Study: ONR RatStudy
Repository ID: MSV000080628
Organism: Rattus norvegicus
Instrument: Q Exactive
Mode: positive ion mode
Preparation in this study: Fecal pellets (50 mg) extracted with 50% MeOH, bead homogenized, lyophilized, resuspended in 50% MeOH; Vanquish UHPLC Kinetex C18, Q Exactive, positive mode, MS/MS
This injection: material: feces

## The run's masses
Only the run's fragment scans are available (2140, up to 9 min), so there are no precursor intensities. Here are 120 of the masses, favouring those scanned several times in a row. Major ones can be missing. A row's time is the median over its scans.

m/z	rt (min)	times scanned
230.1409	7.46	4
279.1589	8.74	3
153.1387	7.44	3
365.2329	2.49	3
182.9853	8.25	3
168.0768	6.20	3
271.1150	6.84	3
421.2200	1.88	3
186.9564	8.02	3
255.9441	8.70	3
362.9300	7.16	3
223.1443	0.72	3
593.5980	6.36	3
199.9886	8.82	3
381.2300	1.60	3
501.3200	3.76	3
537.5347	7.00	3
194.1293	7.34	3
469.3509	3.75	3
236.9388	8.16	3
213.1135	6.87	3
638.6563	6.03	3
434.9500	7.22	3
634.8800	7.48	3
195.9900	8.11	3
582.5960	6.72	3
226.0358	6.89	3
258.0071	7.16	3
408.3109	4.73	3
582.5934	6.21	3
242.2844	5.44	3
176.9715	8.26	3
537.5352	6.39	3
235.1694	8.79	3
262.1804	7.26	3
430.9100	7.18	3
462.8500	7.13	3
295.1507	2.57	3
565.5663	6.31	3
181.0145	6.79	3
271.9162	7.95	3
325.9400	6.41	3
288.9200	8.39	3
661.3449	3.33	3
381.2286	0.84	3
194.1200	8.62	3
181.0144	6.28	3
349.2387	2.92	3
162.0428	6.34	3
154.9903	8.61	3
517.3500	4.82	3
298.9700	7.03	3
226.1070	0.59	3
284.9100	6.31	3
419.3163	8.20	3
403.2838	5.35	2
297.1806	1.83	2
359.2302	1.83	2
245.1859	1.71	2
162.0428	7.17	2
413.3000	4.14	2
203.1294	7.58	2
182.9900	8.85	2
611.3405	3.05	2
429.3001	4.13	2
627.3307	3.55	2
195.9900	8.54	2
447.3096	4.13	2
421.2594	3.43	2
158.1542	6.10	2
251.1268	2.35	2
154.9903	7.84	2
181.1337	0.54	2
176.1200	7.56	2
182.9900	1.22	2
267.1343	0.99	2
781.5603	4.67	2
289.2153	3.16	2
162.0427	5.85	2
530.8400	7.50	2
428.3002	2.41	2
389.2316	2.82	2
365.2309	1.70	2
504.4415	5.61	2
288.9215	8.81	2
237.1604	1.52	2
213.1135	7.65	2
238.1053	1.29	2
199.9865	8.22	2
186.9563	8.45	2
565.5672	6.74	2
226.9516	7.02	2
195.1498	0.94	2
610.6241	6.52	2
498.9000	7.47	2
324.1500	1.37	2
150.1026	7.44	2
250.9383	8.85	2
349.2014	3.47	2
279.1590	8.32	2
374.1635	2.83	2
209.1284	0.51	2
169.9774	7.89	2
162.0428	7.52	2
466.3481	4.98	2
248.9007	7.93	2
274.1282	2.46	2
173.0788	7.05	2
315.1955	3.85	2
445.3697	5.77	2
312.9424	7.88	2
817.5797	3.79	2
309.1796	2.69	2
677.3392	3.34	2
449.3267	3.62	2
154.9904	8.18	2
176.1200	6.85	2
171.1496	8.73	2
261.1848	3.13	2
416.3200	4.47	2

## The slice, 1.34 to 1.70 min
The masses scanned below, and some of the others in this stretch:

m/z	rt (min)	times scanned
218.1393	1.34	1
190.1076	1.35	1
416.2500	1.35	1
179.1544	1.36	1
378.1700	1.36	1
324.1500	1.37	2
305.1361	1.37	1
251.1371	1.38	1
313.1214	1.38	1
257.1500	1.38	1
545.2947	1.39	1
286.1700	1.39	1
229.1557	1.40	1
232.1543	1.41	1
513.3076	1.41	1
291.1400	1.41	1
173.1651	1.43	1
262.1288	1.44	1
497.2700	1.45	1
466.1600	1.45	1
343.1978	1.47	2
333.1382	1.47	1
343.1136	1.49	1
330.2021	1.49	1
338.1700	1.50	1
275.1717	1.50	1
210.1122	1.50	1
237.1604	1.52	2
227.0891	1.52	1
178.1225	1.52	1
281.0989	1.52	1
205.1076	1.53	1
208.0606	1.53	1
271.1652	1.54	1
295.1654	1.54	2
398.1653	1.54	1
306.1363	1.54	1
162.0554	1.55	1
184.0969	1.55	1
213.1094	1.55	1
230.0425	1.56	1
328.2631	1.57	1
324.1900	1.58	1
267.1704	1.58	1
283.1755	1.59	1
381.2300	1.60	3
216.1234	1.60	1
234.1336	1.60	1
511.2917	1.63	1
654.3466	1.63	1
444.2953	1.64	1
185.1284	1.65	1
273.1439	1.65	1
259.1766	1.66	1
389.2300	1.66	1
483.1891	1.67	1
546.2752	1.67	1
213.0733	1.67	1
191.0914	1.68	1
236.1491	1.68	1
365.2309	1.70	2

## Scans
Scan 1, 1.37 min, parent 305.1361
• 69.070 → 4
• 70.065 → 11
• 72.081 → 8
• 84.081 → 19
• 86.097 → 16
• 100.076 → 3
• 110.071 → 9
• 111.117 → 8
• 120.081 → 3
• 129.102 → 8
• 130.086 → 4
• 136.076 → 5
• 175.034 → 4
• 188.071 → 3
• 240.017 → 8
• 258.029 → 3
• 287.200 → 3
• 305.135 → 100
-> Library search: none. Formula: undetermined. By mass alone: 120.081 C8H10N+, 111.117 C8H15+, 86.097 C5H12N+, 84.081 C5H10N+, 72.081 C4H10N+, 70.065 C4H8N+, 69.070 C5H9+. Often a marker: 120.081 (phenylalanine immonium), 86.097 (leucine or isoleucine immonium), 84.081 (lysine or pipecolate immonium); isomers are possible.

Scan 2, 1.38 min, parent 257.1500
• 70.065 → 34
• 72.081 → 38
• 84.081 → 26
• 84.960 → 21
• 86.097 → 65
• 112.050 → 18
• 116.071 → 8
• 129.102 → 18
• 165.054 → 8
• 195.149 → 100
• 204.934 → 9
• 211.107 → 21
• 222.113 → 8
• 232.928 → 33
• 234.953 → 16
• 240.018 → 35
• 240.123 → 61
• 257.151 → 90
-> Tentative composition C12H21N2O4+.
Annotated peaks: 70.065: C4H8N+; 72.081: C4H10N+; 84.081: C5H10N+; 86.097: C5H12N+; 116.071: C5H10NO2+; 129.102: C6H13N2O+; 165.054: C9H9O3+; 195.149: C11H19N2O+ (CH2O3 lost); 211.107: C10H15N2O3+ (C2H6O lost); 222.113: C12H16NO3+ (H2O + NH3 lost); 240.123: C12H18NO4+ (NH3 lost); 257.151: C12H21N2O4+ precursor

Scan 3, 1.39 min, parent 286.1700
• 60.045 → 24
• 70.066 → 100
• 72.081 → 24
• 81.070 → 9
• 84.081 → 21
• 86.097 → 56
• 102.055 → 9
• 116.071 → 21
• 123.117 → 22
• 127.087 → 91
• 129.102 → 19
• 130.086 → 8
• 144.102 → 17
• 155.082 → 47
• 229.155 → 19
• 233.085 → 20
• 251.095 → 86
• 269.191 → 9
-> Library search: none. Formula: undetermined. By mass alone: 123.117 C9H15+, 86.097 C5H12N+, 84.081 C5H10N+, 81.070 C6H9+, 72.081 C4H10N+, 70.066 C4H8N+, 60.045 C2H6NO+. Often a marker: 86.097 (leucine or isoleucine immonium), 84.081 (lysine or pipecolate immonium), 70.066 (proline immonium); isomers are possible.

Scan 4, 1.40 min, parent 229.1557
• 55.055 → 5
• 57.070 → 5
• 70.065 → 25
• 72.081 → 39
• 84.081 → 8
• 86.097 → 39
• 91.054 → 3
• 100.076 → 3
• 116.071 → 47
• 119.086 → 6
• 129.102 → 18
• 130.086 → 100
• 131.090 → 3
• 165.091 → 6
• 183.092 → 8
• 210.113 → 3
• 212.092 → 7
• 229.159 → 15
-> Ion C11H21N2O3+, likely [M+H]+ of C11H20N2O3; structure open. Likely class: Carboxylic acids and derivatives.
Annotated peaks: 55.055: C4H7+; 57.070: C4H9+; 70.065: C4H8N+; 72.081: C4H10N+; 84.081: C5H10N+; 86.097: C5H12N+; 116.071: C5H10NO2+; 119.086: C9H11+; 129.102: C6H13N2O+; 130.086: C6H12NO2+ (C5H9NO lost); 165.091: C10H13O2+

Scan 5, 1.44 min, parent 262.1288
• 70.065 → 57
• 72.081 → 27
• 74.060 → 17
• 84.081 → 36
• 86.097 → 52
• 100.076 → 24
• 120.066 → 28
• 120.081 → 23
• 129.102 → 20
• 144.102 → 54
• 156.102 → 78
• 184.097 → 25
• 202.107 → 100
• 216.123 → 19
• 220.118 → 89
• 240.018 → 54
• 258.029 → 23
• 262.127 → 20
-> Ion C11H20NO6+, likely [M+H]+ of C11H19NO6; structure open. Likely class: Carboxylic acids and derivatives.
Annotated peaks: 70.065: C4H8N+; 72.081: C4H10N+; 74.060: C3H8NO+; 84.081: C5H10N+; 86.097: C5H12N+; 100.076: C5H10NO+; 120.066: C4H10NO3+; 120.081: C8H10N+; 144.102: C7H14NO2+; 156.102: C8H14NO2+; 184.097: C9H14NO3+ (C2H6O3 lost); 202.107: C9H16NO4+ (C2H4O2 lost); 216.123: C10H18NO4+ (CH2O2 lost); 220.118: C9H18NO5+ (C2H2O lost); 262.127: C11H20NO6+ precursor

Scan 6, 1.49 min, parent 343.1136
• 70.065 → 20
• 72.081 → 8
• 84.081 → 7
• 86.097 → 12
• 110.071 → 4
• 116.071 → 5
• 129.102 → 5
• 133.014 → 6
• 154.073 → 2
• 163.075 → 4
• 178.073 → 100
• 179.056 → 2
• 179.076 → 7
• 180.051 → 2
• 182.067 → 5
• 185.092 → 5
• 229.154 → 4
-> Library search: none. Formula candidates: C14H19N2O8+ 0.53; C15H23N2O3S2+ 0.13. Top candidate: [M+H]+ of C14H18N2O8. Assuming C14H19N2O8+: assigned product ions: 185.092 C8H13N2O3+, 163.075 C10H11O2+, 133.014 C4H5O5+, 129.102 C6H13N2O+, 116.071 C5H10NO2+, 86.097 C5H12N+, 84.081 C5H10N+, 72.081 C4H10N+, 70.065 C4H8N+.

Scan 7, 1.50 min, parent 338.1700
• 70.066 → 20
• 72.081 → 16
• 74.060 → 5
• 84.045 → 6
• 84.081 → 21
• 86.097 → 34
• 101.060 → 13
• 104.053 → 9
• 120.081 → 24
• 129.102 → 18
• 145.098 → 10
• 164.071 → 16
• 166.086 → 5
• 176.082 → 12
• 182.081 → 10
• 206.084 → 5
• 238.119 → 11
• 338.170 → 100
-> Ion C16H24N3O5+, likely [M+H]+ of C16H23N3O5; structure open. This scan alone may not settle the call.
Annotated peaks: 70.066: C4H8N+; 72.081: C4H10N+; 74.060: C3H8NO+; 84.045: C4H6NO+; 84.081: C5H10N+; 86.097: C5H12N+; 101.060: C5H9O2+; 120.081: C8H10N+; 129.102: C6H13N2O+; 145.098: C6H13N2O2+; 164.071: C9H10NO2+; 166.086: C9H12NO2+; 176.082: C9H10N3O+; 182.081: C9H12NO3+; 206.084: C14H10N2+•; 238.119: C11H16N3O3+; 338.170: C16H24N3O5+ precursor

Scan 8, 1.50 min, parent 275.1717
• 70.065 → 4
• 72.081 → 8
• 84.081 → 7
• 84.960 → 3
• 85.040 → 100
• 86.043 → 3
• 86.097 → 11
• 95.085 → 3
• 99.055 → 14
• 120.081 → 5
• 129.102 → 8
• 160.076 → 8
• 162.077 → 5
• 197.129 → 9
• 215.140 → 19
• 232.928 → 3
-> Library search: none. Formula candidates: C11H23N4O4+ 0.26. By mass alone: 120.081 C8H10N+, 99.055 C4H7N2O+, 86.097 C5H12N+, 85.040 C3H5N2O+, 84.081 C5H10N+, 72.081 C4H10N+.

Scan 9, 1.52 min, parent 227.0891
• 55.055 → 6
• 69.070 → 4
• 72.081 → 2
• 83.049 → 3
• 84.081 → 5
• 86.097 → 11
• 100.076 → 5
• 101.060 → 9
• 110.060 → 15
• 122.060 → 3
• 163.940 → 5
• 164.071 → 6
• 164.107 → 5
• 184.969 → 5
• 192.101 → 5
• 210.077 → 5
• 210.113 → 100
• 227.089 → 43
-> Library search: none. Formula: undetermined. By mass alone: 55.055 C4H7+.

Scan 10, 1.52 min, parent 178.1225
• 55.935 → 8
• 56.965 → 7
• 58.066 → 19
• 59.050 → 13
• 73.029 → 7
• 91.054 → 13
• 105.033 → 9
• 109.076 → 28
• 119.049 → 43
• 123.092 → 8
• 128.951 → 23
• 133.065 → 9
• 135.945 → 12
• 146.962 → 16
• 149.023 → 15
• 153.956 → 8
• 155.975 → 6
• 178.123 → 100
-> Tentatively trimethyl(phenacyl)azanium, C[N+](C)(C)CC(=O)c1ccccc1 (C11H16NO, [M]+).

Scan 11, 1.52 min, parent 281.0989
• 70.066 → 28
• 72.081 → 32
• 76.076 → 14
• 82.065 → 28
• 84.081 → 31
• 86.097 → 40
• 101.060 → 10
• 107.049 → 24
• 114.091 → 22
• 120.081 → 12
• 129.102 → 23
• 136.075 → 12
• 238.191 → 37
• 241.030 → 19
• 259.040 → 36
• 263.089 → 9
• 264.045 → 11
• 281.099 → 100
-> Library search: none. Formula: undetermined. Mass differences fit H2O to 263.089. By mass alone: 76.076 C3H10NO+, 72.081 C4H10N+, 70.066 C4H8N+. Often a marker: 70.066 (proline immonium); isomers are possible.

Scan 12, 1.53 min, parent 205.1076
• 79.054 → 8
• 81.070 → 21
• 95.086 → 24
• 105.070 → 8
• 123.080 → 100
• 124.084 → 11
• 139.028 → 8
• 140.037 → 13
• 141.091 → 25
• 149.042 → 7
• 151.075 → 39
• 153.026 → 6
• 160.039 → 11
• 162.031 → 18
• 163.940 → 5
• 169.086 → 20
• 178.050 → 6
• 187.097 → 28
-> Ion C9H17O5+, likely [M+H]+ of C9H16O5; structure open.
Annotated peaks: 79.054: C6H7+; 81.070: C6H9+; 95.086: C7H11+; 105.070: C8H9+; 123.080: C8H11O+; 141.091: C8H13O2+ (CH2O2 + H2O lost); 151.075: C9H11O2+ (3 H2O lost); 169.086: C9H13O3+ (2 H2O lost); 187.097: C9H15O4+ (H2O lost)

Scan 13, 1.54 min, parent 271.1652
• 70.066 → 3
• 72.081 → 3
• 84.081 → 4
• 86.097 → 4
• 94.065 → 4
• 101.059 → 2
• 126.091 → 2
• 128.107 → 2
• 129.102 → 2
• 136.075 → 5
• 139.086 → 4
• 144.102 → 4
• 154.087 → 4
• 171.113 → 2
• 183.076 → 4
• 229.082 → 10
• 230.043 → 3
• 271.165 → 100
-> Tentative composition C13H23N2O4+. Another ion of the same compound would help confirm this.
Annotated peaks: 70.066: C4H8N+; 72.081: C4H10N+; 84.081: C5H10N+; 86.097: C5H12N+; 94.065: C6H8N+; 101.059: C5H9O2+; 126.091: C7H12NO+; 128.107: C7H14NO+; 129.102: C6H13N2O+; 136.075: C8H10NO+; 139.086: C7H11N2O+; 144.102: C7H14NO2+; 154.087: C8H12NO2+; 171.113: C8H15N2O2+; 183.076: C8H11N2O3+ (C5H12O lost); 271.165: C13H23N2O4+ precursor

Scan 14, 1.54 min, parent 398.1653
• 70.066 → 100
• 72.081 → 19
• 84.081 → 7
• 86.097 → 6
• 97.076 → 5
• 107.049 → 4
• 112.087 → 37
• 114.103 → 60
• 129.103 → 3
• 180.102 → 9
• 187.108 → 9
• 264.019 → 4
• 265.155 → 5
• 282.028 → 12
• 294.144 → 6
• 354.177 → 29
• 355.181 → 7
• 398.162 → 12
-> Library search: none. Formula: undetermined. Mass differences fit CO2 to 354.177. By mass alone: 97.076 C5H9N2+, 86.097 C5H12N+, 84.081 C5H10N+, 72.081 C4H10N+, 70.066 C4H8N+. Often a marker: 70.066 (proline immonium); isomers are possible.

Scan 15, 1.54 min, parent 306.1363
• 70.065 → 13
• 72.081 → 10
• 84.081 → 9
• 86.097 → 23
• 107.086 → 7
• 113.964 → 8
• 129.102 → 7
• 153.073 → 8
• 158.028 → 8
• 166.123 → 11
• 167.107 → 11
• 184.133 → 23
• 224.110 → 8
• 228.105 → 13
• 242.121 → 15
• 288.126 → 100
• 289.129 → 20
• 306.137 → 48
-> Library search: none. Formula candidates: C13H24NO5S+ 0.74. Top candidate: [M+H]+ of C13H23NO5S. Assuming C13H24NO5S+: assigned product ions: 288.126 C13H22NO4S+, 242.121 C12H20NO2S+, 228.105 C11H18NO2S+, 224.110 C12H18NOS+, 184.133 C10H18NO2+, 167.107 C10H15O2+, 166.123 C10H16NO+, 158.028 C6H8NO2S+, 153.073 C9H13S+, 113.964 C3NO2S+, 107.086 C8H11+, 86.097 C5H12N+, 84.081 C5H10N+, 72.081 C4H10N+, 70.065 C4H8N+. Mass differences fit H2O to 288.126, CH2O2 + H2O to 242.121.

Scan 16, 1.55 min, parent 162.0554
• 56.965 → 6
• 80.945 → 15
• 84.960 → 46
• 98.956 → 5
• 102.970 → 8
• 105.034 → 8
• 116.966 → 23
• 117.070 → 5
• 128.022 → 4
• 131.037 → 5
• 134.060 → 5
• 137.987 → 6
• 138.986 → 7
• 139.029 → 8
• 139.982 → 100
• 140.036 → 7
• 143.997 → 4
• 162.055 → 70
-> The ion is C9H8NO2+. Possibly formed in the source. Much of the strong signal is not assigned to this ion.

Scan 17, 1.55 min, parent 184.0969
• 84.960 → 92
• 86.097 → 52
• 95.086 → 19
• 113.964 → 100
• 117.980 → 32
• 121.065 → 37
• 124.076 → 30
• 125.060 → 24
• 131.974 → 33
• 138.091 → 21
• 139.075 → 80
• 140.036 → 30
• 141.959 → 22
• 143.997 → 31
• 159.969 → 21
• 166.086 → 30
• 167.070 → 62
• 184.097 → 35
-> The ion is C9H14NO3+. This scan alone may not settle the call.

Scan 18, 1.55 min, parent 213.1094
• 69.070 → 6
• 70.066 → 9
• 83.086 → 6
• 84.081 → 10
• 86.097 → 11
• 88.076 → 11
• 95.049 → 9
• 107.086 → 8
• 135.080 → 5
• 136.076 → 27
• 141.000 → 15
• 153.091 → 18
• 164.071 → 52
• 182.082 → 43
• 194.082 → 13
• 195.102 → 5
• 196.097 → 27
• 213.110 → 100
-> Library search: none. Formula: undetermined. By mass alone: 88.076 C4H10NO+, 84.081 C5H10N+, 83.086 C6H11+, 69.070 C5H9+. Often a marker: 84.081 (lysine or pipecolate immonium); isomers are possible.

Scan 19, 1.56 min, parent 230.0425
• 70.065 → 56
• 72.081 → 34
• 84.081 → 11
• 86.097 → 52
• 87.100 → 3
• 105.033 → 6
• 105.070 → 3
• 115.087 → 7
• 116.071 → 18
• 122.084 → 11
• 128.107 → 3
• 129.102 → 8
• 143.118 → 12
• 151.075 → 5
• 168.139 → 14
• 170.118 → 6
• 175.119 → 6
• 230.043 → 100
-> The ion is C10H9NNaO4+. Another ion of the same compound would help confirm this.

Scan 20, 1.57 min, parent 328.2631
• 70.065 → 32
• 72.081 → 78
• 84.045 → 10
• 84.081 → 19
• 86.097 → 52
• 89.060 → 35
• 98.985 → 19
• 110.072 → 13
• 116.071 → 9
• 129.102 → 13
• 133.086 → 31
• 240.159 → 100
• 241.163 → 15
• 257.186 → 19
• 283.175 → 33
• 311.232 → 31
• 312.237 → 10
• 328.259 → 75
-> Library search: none. Formula: undetermined. By mass alone: 116.071 C5H10NO2+, 89.060 C4H9O2+, 86.097 C5H12N+, 84.081 C5H10N+, 84.045 C4H6NO+, 72.081 C4H10N+, 70.065 C4H8N+. Often a marker: 89.060 (polyethylene glycol unit), 86.097 (leucine or isoleucine immonium), 84.081 (lysine or pipecolate immonium); isomers are possible.

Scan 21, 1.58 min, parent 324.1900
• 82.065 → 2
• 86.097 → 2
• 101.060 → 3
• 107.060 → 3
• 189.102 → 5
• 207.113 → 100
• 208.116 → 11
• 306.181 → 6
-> Tentative composition C16H26N3O4+.
Annotated peaks: 189.102: C11H13N2O+; 207.113: C11H15N2O2+; 306.181: C16H24N3O3+ (H2O lost)

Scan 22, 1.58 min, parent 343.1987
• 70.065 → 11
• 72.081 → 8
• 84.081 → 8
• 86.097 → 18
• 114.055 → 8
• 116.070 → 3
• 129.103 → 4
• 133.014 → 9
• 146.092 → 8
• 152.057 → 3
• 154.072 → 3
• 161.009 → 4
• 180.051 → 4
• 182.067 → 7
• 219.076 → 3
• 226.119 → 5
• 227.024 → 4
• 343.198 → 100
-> Ion C15H27N4O5+, likely [M+H]+ of C15H26N4O5; structure open. Likely class: Carboxylic acids and derivatives. This scan alone may not settle the call.
Possible structures for C15H26N4O5 [M+H]+ (probability): 0.10 Asn-Ile-Pro, CCC(C)C(NC(=O)C(N)CC(N)=O)C(=O)N1CCCC1C(=O)O; 0.05 Asn-Leu-Pro, CC(C)CC(NC(=O)C(N)CC(N)=O)C(=O)N1CCCC1C(=O)O; 0.85 none of these
Annotated peaks: 70.065: C4H8N+; 72.081: C4H10N+; 84.081: C5H10N+; 86.097: C5H12N+; 114.055: C5H8NO2+; 116.070: C5H10NO2+; 129.103: C6H13N2O+; 146.092: C5H12N3O2+; 226.119: C10H16N3O3+; 343.198: C15H27N4O5+ precursor

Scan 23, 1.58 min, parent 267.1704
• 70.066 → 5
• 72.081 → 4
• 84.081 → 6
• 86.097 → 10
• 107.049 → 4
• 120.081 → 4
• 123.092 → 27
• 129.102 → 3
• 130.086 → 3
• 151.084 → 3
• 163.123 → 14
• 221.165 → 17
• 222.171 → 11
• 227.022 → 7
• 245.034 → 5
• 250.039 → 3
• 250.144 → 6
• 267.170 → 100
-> Tentative composition C14H23N2O3+.
Annotated peaks: 70.066: C4H8N+; 72.081: C4H10N+; 84.081: C5H10N+; 86.097: C5H12N+; 107.049: C7H7O+; 120.081: C8H10N+; 123.092: C7H11N2+; 129.102: C6H13N2O+; 130.086: C6H12NO2+; 163.123: C10H15N2+; 221.165: C13H21N2O+ (CH2O2 lost); 250.144: C14H20NO3+ (NH3 lost); 267.170: C14H23N2O3+ precursor

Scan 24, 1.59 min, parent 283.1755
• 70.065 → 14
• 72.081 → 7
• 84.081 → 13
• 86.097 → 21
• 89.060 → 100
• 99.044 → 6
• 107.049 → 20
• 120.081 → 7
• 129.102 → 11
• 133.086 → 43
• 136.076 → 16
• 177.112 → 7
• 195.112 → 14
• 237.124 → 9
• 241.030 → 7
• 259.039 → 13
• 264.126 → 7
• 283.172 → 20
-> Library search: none. Formula candidates: C13H23N4O3+ 0.14. By mass alone: 120.081 C8H10N+, 89.060 C4H9O2+, 86.097 C5H12N+, 84.081 C5H10N+, 72.081 C4H10N+, 70.065 C4H8N+. Often a marker: 89.060 (polyethylene glycol unit), 86.097 (leucine or isoleucine immonium); isomers are possible.

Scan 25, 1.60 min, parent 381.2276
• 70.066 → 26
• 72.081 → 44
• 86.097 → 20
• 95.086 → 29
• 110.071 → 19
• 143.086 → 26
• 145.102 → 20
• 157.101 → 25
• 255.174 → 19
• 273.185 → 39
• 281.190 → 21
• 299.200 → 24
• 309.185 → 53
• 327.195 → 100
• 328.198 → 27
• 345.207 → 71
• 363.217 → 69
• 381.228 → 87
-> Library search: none. Formula candidates: C22H29N4O2+ 0.31. Mass differences fit H2O to 363.217, 2 H2O to 345.207, 3 H2O to 327.195. By mass alone: 157.101 C12H13+, 145.102 C11H13+, 143.086 C11H11+, 95.086 C7H11+, 86.097 C5H12N+, 72.081 C4H10N+, 70.066 C4H8N+. Often a marker: 86.097 (leucine or isoleucine immonium), 70.066 (proline immonium); isomers are possible.

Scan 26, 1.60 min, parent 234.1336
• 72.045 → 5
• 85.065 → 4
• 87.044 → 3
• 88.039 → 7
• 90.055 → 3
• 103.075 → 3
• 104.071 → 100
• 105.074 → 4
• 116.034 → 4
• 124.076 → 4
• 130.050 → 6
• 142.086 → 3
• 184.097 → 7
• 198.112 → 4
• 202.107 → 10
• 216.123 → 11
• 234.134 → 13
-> Tentatively Methyl pantothenate, COC(=O)CCNC(=O)C(O)C(C)(C)CO (C10H19NO5, [M+H]+). Likely class: Carboxylic acids and derivatives.
Possible structures for C10H19NO5 [M+H]+ (probability): 0.65 Methyl pantothenate, COC(=O)CCNC(=O)C(O)C(C)(C)CO; 0.35 none of these
Annotated peaks: 72.045: C3H6NO+; 85.065: C5H9O+; 88.039: C3H6NO2+; 104.071: C4H10NO2+; 124.076: C7H10NO+; 130.050: C5H8NO3+; 184.097: C9H14NO3+; 202.107: C9H16NO4+ (CH4O lost); 216.123: C10H18NO4+ (H2O lost); 234.134: C10H20NO5+ precursor

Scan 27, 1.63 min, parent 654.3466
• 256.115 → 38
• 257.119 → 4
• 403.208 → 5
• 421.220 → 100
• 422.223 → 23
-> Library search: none. Formula candidates: C37H52NO7S+ 0.15.

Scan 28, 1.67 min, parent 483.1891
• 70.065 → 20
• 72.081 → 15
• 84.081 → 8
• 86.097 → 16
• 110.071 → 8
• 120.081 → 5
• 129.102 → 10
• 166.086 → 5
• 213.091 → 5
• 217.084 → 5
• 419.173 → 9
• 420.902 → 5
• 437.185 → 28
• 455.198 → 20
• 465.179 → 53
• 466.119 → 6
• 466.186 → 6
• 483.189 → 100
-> Tentative composition C19H32N4NaO7S+. Another ion of the same compound would help confirm this.
Annotated peaks: 70.065: C4H8N+; 72.081: C4H10N+; 84.081: C5H10N+; 86.097: C5H12N+; 110.071: C5H8N3+; 120.081: C8H10N+; 129.102: C6H13N2O+; 166.086: C9H12NO2+; 419.173: C18H28N4NaO4S+ (CH2O2 + H2O lost); 437.185: C18H30N4NaO5S+ (CH2O2 lost); 465.179: C19H30N4NaO6S+ (H2O lost); 483.189: C19H32N4NaO7S+ precursor

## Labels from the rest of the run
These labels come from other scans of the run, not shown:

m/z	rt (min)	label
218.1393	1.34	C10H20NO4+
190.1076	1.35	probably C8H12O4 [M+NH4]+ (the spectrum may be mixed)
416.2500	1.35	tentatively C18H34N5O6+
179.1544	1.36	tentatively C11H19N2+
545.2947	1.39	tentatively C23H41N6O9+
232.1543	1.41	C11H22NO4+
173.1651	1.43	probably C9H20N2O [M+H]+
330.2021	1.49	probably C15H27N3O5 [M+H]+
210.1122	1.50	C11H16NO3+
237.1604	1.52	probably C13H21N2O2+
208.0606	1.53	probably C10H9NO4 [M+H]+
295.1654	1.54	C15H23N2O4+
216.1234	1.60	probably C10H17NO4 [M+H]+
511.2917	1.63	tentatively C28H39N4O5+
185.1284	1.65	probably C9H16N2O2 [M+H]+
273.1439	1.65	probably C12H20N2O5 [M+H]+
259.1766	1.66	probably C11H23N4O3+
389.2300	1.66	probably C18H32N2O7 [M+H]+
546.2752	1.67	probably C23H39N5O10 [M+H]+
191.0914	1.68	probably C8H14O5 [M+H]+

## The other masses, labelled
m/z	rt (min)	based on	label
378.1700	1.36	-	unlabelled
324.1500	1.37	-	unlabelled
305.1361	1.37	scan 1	unlabelled
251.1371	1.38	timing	probably [M+Na]+ of the molecule that gives 229.1557 (C11H20N2O3)
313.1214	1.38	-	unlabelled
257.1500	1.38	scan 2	tentatively C12H21N2O4+
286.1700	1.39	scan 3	unlabelled
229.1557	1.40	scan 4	probably C11H20N2O3 [M+H]+
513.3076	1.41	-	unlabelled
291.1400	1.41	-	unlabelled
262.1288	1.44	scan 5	probably C11H19NO6 [M+H]+
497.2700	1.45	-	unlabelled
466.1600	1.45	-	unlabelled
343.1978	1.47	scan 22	probably C15H26N4O5 [M+H]+
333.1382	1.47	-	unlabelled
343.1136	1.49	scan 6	unlabelled
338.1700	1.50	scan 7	probably C16H23N3O5 [M+H]+
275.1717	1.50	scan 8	unlabelled
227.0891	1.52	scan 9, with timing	probably [M+Na]+ of the molecule that gives 205.1076 (C9H16O5)
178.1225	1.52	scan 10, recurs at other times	tentatively trimethyl(phenacyl)azanium, C11H16NO [M]+ (perhaps background, or a peak's tail)
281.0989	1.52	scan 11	unlabelled
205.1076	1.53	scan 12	probably C9H16O5 [M+H]+
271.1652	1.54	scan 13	tentatively C13H23N2O4+
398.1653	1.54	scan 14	unlabelled
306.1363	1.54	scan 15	unlabelled
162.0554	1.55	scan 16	probably C9H8NO2+ (the spectrum may be mixed)
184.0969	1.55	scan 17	probably C9H14NO3+
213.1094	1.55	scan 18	unlabelled
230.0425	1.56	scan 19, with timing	probably [M+Na]+ of the molecule that gives 208.0606 (C10H9NO4)
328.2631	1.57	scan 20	unlabelled
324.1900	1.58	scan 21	tentatively C16H26N3O4+
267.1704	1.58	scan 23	tentatively C14H23N2O3+
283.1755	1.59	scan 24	unlabelled
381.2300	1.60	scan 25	unlabelled
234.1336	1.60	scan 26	tentatively Methyl pantothenate, C10H19NO5 [M+H]+
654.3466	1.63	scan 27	unlabelled
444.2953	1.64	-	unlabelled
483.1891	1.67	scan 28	tentatively C19H32N4NaO7S+
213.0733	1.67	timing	probably [M+Na]+ of the molecule that gives 191.0914 (C8H14O5)
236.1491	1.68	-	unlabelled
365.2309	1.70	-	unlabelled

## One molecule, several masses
- At 1.40 min, 2 masses probably come from one molecule, C11H20N2O3: 229.1557 [M+H]+ and 251.1371 [M+Na]+.
- At 1.53 min, 2 masses probably come from one molecule, C9H16O5: 205.1076 [M+H]+ and 227.0891 [M+Na]+.
- At 1.53 min, 2 masses probably come from one molecule, C10H9NO4: 208.0606 [M+H]+ and 230.0425 [M+Na]+.
- At 1.68 min, 2 masses probably come from one molecule, C8H14O5: 191.0914 [M+H]+ and 213.0733 [M+Na]+.